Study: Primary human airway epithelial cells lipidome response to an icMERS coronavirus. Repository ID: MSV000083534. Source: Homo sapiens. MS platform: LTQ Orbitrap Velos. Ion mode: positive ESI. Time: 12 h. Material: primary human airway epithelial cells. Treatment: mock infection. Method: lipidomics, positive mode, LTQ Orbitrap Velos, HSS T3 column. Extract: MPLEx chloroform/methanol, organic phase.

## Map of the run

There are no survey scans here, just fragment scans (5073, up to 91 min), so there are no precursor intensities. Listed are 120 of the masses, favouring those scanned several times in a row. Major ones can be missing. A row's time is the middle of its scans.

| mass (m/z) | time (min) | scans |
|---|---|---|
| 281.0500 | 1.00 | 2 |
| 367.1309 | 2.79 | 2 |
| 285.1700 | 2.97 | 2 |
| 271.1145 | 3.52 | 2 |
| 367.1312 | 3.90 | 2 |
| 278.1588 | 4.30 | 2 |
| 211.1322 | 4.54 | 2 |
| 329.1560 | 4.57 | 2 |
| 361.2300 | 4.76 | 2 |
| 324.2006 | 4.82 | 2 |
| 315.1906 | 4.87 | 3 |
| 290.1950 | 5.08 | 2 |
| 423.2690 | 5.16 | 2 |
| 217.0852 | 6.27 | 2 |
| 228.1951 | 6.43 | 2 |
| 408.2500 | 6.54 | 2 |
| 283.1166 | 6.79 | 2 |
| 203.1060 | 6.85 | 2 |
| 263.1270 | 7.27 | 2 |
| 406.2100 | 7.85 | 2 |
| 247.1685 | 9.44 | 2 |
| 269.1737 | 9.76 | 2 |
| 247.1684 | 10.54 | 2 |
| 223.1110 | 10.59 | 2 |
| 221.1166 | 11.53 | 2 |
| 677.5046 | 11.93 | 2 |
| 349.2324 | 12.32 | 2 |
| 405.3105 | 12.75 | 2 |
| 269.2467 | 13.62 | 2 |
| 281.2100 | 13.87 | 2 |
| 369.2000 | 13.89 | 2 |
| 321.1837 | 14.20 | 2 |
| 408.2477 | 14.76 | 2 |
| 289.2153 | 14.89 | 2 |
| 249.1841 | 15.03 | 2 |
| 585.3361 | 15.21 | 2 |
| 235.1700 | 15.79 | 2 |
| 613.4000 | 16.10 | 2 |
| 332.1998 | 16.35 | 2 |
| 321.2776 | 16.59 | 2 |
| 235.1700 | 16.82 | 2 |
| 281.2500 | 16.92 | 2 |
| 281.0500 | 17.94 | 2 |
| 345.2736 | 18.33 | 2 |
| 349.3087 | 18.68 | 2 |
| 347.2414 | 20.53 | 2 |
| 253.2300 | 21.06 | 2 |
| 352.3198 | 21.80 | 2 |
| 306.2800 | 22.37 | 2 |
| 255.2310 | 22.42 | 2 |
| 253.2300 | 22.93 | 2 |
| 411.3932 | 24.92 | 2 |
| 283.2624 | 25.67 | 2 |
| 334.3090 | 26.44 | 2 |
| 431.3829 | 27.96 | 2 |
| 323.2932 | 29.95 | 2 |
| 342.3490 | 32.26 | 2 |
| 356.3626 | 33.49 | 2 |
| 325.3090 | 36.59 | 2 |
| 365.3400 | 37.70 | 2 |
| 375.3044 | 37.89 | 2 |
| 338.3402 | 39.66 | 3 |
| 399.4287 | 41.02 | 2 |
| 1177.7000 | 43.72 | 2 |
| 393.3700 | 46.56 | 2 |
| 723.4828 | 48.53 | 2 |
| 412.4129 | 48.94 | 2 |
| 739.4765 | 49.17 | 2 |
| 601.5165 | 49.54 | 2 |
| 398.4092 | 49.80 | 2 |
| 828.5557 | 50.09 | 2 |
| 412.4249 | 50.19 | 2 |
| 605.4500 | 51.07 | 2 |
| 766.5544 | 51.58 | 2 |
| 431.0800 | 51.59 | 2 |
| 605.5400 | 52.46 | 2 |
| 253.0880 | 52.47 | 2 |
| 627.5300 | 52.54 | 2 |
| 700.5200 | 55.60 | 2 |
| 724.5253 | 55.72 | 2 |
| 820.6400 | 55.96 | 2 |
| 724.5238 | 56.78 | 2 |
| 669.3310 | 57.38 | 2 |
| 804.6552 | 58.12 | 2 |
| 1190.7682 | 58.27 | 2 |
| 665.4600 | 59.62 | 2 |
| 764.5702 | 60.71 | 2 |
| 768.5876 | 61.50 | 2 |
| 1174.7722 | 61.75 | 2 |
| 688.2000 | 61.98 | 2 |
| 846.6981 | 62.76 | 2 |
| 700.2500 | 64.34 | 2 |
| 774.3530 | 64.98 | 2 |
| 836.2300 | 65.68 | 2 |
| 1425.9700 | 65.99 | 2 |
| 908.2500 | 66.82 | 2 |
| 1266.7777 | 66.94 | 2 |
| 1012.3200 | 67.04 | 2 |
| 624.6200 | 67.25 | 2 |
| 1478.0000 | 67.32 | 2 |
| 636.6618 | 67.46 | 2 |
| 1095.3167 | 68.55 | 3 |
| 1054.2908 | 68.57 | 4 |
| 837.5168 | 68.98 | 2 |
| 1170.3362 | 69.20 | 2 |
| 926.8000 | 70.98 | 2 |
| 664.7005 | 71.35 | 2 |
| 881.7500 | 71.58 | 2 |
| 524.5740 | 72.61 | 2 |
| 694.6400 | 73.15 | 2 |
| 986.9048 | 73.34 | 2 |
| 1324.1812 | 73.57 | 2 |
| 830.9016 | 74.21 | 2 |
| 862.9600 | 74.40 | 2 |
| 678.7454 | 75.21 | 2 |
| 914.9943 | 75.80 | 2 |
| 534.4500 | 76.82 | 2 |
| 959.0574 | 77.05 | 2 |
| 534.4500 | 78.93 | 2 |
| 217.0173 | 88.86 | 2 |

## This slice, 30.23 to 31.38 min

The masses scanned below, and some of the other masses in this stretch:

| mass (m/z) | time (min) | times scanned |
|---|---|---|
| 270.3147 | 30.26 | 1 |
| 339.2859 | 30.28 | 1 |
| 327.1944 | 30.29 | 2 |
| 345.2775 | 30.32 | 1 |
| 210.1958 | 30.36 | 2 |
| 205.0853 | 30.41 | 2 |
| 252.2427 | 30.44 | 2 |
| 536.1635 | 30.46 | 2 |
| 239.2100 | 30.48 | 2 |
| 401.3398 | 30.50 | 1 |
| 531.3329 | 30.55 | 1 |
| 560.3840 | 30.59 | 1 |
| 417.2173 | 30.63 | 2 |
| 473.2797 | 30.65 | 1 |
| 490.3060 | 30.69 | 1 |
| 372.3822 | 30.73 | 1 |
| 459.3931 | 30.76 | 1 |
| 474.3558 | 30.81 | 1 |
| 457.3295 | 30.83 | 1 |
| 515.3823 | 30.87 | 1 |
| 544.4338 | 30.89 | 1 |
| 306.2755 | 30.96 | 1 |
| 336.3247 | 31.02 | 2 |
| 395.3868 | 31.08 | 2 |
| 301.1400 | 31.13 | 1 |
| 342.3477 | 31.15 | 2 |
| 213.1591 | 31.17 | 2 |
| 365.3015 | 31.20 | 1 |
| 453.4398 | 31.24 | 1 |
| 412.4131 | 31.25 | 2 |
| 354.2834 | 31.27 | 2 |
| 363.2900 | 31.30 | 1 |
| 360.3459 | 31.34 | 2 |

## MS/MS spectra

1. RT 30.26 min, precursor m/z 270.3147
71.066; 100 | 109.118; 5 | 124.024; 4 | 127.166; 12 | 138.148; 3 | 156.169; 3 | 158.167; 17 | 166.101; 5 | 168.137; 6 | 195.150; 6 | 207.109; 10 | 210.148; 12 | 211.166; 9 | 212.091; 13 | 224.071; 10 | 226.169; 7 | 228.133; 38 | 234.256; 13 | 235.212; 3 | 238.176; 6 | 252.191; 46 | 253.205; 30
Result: Ion formula probably C18H40N+. Much of the strong signal is not assigned to this ion.

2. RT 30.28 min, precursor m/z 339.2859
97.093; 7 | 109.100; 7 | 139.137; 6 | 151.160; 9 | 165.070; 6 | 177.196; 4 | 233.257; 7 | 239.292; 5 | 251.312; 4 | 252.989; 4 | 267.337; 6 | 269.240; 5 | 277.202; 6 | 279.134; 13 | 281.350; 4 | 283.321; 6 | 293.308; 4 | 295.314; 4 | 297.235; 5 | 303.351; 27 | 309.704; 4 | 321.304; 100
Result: Ion formula probably C19H40NaO3+. Another ion of the same compound would help confirm this. Much of the strong signal is not assigned to this ion.

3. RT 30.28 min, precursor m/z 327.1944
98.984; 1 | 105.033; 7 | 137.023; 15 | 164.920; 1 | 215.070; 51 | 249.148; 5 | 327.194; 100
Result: Likely Octabenzone, CCCCCCCCOc1ccc(C(=O)c2ccccc2)c(O)c1 (C21H26O3, [M+H]+). Estimated probability 0.79. Likely class: Benzene and substituted derivatives.
Peak assignments: 327.194 precursor; 249.148 C15H21O3+ (C6H6 lost); 215.070 C13H11O3+ from *Oc1ccc(C(=O)c2ccccc2)c(O)c1; 137.023 C7H5O3+; 105.033 C7H5O+ benzoyl
Candidates for C21H26O3 [M+H]+, with the chance of each: Octabenzone, CCCCCCCCOc1ccc(C(=O)c2ccccc2)c(O)c1: 0.79; something else: 0.21

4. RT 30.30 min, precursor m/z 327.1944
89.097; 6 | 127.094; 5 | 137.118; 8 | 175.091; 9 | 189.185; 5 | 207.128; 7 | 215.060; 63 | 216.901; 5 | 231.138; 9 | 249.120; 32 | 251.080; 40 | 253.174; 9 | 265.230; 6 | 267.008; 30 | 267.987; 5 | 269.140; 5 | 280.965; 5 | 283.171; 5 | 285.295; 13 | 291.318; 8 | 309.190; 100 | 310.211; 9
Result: Ion formula probably C21H27O3+. Much of the strong signal is not assigned to this ion.

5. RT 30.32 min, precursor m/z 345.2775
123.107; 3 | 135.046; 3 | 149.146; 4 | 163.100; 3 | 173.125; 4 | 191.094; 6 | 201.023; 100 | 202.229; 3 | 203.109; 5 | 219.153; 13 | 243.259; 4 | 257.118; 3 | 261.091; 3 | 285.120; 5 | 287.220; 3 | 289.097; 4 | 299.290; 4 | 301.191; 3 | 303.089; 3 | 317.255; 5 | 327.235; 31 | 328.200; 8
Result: Composition C23H37O2+; not identified further. This scan alone may not settle the call. Much of the strong signal is not assigned to this ion.

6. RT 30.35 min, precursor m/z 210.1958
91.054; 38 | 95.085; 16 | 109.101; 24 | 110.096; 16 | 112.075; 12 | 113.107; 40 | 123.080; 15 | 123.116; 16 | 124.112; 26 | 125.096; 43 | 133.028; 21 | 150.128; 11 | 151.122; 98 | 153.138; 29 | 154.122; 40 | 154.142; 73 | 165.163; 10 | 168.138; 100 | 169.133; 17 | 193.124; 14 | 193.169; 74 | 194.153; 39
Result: Losses from the precursor: NH3 to 193.169, C3H9N to 151.122. By mass alone: 165.163 C12H21+, 153.138 C9H17N2+, 151.122 C9H15N2+, 124.112 C8H14N+, 123.116 C9H15+, 113.107 C6H13N2+, 110.096 C7H12N+, 109.101 C8H13+, 95.085 C7H11+.

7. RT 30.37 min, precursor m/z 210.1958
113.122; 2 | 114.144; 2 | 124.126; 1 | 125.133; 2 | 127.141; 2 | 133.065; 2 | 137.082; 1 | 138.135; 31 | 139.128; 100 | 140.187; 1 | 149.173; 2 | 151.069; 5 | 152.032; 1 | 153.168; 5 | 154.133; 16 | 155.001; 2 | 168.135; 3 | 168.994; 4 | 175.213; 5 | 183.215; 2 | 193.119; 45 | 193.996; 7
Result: Losses from the precursor: C4H8 to 154.133. By mass alone: 154.133 C8H16N3+.

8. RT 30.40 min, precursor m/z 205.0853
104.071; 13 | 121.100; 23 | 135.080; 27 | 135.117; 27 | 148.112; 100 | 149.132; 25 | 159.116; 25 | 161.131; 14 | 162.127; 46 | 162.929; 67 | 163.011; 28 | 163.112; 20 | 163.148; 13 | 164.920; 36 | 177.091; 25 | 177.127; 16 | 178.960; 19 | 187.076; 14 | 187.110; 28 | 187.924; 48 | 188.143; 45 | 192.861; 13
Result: Ion formula probably C12H13O3+. This spectrum alone may not be enough to confirm it.

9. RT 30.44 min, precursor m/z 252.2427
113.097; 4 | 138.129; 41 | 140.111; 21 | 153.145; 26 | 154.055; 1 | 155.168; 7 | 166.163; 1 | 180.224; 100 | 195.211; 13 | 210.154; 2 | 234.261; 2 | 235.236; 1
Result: Composition C15H30N3+; not identified further. This scan alone may not settle the call. Much of the strong signal is not assigned to this ion.

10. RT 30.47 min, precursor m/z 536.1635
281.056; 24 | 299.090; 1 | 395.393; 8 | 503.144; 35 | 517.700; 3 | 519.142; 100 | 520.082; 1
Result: Reads as siloxane background ion. This scan alone may not settle the call. Estimated probability 0.93.

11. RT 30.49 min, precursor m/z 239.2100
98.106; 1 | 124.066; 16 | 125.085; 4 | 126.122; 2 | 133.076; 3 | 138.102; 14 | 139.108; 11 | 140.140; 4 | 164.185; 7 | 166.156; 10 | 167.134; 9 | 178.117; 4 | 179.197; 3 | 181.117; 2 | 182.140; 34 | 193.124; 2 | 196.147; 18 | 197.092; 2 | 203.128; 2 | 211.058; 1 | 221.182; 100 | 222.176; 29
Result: Composition C14H27N2O+; not identified further. This scan alone may not settle the call. Much of the strong signal is not assigned to this ion.

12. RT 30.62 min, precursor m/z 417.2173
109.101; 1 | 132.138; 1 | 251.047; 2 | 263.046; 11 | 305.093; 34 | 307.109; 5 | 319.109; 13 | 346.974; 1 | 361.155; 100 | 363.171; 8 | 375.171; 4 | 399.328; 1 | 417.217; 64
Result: Candidate ion formulas, none certain: C24H34O4P+ 0.40. Losses from the precursor: C4H8 to 361.155.

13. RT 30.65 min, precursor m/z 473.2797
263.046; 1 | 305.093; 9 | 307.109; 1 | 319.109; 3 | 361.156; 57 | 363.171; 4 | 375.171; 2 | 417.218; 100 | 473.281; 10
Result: Likely formula C28H41O4P ([M+H]+, ion C28H42O4P+). Estimated probability 0.92. Likely class: Organic phosphoric acids and derivatives.
Peak assignments: 473.281 precursor; 417.218 C24H34O4P+ (C4H8 lost); 361.156 C20H26O4P+; 305.093 C16H18O4P+
Candidates for C28H41O4P [M+H]+, with the chance of each: CC(C)(C)c1cc2c(c(C(C)(C)C)c1)OP(=O)(O)Oc1c-2cc(C(C)(C)C)cc1C(C)(C)C: 0.49; CCCc1cc2c(c(C(C)(C)C)c1)OP(=O)(O)Oc1c(cc(CCC)cc1C(C)(C)C)CC2: 0.03; something else: 0.48

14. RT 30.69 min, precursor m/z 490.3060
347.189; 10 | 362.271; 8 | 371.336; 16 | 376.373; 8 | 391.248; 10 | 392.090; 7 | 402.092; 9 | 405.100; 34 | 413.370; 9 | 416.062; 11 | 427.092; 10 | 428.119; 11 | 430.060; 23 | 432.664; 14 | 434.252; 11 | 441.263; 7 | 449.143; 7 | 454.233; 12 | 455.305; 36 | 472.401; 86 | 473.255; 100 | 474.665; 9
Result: Ion formula probably C28H45NO4P+. Another ion of the same compound would help confirm this. Much of the strong signal is not assigned to this ion.

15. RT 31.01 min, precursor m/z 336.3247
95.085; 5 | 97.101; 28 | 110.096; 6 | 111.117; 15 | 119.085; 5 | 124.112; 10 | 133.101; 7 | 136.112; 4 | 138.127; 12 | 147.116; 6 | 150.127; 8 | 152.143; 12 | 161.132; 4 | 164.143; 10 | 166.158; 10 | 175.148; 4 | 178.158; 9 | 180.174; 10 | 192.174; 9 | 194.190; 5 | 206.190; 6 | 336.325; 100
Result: Likely formula C22H41NO ([M+H]+, ion C22H42NO+). Estimated probability 0.81.
Peak assignments: 336.325 precursor; 206.190 C14H24N+; 194.190 C13H24N+; 192.174 C13H22N+; 180.174 C12H22N+; 178.158 C12H20N+; 175.148 C13H19+; 166.158 C11H20N+; 164.143 C11H18N+; 161.132 C12H17+; 152.143 C10H18N+; 150.127 C10H16N+; 147.116 C11H15+; 138.127 C9H16N+; 136.112 C9H14N+; 133.101 C10H13+; 124.112 C8H14N+; 119.085 C9H11+; 111.117 C8H15+; 110.096 C7H12N+; 97.101 C7H13+; 95.085 C7H11+

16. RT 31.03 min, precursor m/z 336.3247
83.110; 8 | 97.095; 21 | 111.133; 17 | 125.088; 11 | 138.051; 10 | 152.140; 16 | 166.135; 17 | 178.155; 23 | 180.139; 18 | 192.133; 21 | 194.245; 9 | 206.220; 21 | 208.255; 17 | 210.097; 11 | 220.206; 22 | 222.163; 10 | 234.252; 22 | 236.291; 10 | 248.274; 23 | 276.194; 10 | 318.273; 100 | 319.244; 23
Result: Composition C22H42NO+; not identified further. This scan alone may not settle the call. Much of the strong signal is not assigned to this ion.

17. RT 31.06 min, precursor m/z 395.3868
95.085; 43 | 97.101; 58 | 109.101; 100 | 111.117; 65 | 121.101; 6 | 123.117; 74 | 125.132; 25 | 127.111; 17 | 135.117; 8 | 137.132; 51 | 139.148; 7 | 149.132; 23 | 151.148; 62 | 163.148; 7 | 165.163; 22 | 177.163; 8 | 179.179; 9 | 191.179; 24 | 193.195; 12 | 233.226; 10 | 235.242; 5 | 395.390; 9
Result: Likely formula C26H50O2 ([M+H]+, ion C26H51O2+). Estimated probability 0.81.
Peak assignments: 395.390 precursor; 235.242 C17H31+; 193.195 C14H25+; 191.179 C14H23+; 179.179 C13H23+; 177.163 C13H21+; 165.163 C12H21+; 163.148 C12H19+; 151.148 C11H19+; 149.132 C11H17+; 139.148 C10H19+; 137.132 C10H17+; 135.117 C10H15+; 127.111 C8H15O+; 125.132 C9H17+; 123.117 C9H15+; 121.101 C9H13+; 111.117 C8H15+; 109.101 C8H13+; 97.101 C7H13+; 95.085 C7H11+

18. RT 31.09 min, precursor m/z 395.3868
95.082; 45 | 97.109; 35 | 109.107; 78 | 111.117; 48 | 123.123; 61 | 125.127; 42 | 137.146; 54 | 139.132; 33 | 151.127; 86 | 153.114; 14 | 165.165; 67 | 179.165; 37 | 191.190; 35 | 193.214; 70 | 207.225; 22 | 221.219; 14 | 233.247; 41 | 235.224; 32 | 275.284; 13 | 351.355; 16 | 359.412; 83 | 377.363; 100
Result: Composition C26H51O2+; not identified further. This scan alone may not settle the call. Much of the strong signal is not assigned to this ion.

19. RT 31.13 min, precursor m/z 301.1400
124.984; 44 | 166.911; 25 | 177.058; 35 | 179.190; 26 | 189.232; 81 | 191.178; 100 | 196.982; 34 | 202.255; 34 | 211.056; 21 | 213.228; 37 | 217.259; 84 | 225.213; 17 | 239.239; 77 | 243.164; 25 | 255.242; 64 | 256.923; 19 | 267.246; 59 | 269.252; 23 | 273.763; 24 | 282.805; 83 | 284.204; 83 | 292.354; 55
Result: Ion formula probably C16H22NaO4+.

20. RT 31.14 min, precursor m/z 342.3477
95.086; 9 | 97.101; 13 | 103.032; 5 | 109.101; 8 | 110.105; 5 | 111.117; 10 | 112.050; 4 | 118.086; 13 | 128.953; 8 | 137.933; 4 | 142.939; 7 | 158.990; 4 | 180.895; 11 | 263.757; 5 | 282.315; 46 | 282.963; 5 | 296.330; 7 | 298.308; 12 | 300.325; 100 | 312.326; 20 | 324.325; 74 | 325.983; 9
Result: By mass alone: 118.086 C5H12NO2+, 111.117 C8H15+, 109.101 C8H13+, 97.101 C7H13+, 95.086 C7H11+.

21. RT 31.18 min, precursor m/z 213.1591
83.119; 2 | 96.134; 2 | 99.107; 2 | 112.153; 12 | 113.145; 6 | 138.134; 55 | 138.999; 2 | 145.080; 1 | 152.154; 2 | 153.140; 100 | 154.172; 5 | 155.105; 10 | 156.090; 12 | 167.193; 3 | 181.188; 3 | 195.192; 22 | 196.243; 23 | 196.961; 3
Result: Ion formula probably C11H21N2O2+.

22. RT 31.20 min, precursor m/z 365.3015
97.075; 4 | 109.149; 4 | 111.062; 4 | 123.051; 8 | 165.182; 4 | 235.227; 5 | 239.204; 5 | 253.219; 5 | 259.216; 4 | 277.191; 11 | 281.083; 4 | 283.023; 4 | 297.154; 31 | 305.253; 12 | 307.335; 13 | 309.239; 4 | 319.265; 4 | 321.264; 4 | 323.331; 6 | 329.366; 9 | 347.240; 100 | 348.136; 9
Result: Ion formula probably C21H42NaO3+. Another ion of the same compound would help confirm this. Much of the strong signal is not assigned to this ion.

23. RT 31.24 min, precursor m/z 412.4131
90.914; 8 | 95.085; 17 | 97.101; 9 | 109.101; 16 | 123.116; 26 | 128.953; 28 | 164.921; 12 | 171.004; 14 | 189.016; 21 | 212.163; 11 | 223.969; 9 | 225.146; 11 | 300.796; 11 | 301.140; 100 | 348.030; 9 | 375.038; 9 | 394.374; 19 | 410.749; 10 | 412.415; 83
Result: By mass alone: 123.116 C9H15+, 109.101 C8H13+, 97.101 C7H13+, 95.085 C7H11+.

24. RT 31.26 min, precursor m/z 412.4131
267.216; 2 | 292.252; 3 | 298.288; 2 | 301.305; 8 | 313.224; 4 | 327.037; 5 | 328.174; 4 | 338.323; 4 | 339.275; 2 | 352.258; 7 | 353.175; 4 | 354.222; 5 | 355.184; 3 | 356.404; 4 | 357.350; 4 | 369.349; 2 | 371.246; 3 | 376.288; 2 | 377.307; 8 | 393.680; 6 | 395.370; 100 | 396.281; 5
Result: Ion formula probably C26H54NO2+. Much of the strong signal is not assigned to this ion.

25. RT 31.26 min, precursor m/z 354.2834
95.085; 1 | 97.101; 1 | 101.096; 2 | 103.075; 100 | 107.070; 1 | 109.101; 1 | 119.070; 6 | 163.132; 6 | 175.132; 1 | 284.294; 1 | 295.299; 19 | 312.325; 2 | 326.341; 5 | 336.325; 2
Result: Ion formula probably C17H40NO6+. Estimated probability 0.68. Likely class: Organooxygen compounds.
Peak assignments: 163.132 C8H19O3+; 119.070 C5H11O3+; 103.075 C5H11O2+
Candidates for C17H36O6 [M+NH4]+, with the chance of each: CCCCOCCOCCOCOCCOCCOCCCC: 0.30; something else: 0.70

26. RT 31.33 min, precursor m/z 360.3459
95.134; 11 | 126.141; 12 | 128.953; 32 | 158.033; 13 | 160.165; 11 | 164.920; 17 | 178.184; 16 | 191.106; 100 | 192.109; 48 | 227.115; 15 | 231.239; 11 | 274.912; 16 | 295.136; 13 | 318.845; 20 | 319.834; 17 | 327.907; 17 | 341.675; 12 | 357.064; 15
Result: Ion formula probably C21H46NO3+.

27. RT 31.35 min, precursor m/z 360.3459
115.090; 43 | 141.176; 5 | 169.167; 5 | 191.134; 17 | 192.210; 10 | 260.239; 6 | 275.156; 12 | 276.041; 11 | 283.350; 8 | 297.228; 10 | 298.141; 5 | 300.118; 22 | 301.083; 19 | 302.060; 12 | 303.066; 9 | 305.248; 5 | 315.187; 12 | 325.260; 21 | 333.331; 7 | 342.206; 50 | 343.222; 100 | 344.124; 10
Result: Ion formula probably C21H46NO3+. Much of the strong signal is not assigned to this ion.

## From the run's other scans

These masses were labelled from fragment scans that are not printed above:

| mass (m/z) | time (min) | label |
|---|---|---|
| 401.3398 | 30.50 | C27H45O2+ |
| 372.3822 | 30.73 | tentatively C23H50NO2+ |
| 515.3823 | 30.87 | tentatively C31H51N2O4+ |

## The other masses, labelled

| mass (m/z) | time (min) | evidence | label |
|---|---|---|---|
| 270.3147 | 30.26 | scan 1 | tentatively C18H40N+ (the spectrum may be mixed) |
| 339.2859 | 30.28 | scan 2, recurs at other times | tentatively C19H40NaO3+ (the spectrum may be mixed) (perhaps background, or a peak's tail) |
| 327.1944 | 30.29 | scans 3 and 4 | likely Octabenzone, C21H26O3 [M+H]+, usually a lab contaminant |
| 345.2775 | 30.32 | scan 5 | probably C23H37O2+ (the spectrum may be mixed) |
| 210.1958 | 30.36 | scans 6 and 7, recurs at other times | unassigned (perhaps background, or a peak's tail) |
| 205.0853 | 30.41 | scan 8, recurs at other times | tentatively C12H13O3+ (perhaps background, or a peak's tail) |
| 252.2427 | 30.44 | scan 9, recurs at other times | probably C15H30N3+ (the spectrum may be mixed) (perhaps background, or a peak's tail) |
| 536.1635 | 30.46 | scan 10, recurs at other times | probably a siloxane background ion (perhaps background, or a peak's tail) |
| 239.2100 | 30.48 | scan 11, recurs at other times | probably C14H27N2O+ (the spectrum may be mixed) (perhaps background, or a peak's tail) |
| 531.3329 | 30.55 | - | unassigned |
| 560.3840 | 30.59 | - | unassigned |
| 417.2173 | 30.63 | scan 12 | unassigned |
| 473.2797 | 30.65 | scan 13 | probably C28H41O4P [M+H]+ |
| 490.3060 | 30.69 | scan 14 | tentatively C28H45NO4P+ (the spectrum may be mixed) |
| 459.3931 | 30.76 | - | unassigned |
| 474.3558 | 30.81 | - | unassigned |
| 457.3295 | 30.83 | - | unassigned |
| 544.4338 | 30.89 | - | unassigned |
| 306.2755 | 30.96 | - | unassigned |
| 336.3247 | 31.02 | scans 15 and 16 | probably C22H41NO [M+H]+ |
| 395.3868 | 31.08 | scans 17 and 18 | probably C26H50O2 [M+H]+ |
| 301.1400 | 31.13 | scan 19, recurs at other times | tentatively C16H22NaO4+ (perhaps background, or a peak's tail) |
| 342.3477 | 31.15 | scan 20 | unassigned |
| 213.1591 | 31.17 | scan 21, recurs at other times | tentatively C11H21N2O2+ (perhaps background, or a peak's tail) |
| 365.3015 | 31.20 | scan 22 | tentatively C21H42NaO3+ (the spectrum may be mixed) |
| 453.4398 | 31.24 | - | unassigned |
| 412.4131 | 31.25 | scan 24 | tentatively C26H54NO2+ (the spectrum may be mixed) |
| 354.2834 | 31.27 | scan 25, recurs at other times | tentatively C17H40NO6+ (perhaps background, or a peak's tail) |
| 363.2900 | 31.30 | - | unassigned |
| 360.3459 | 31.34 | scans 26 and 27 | tentatively C21H46NO3+ |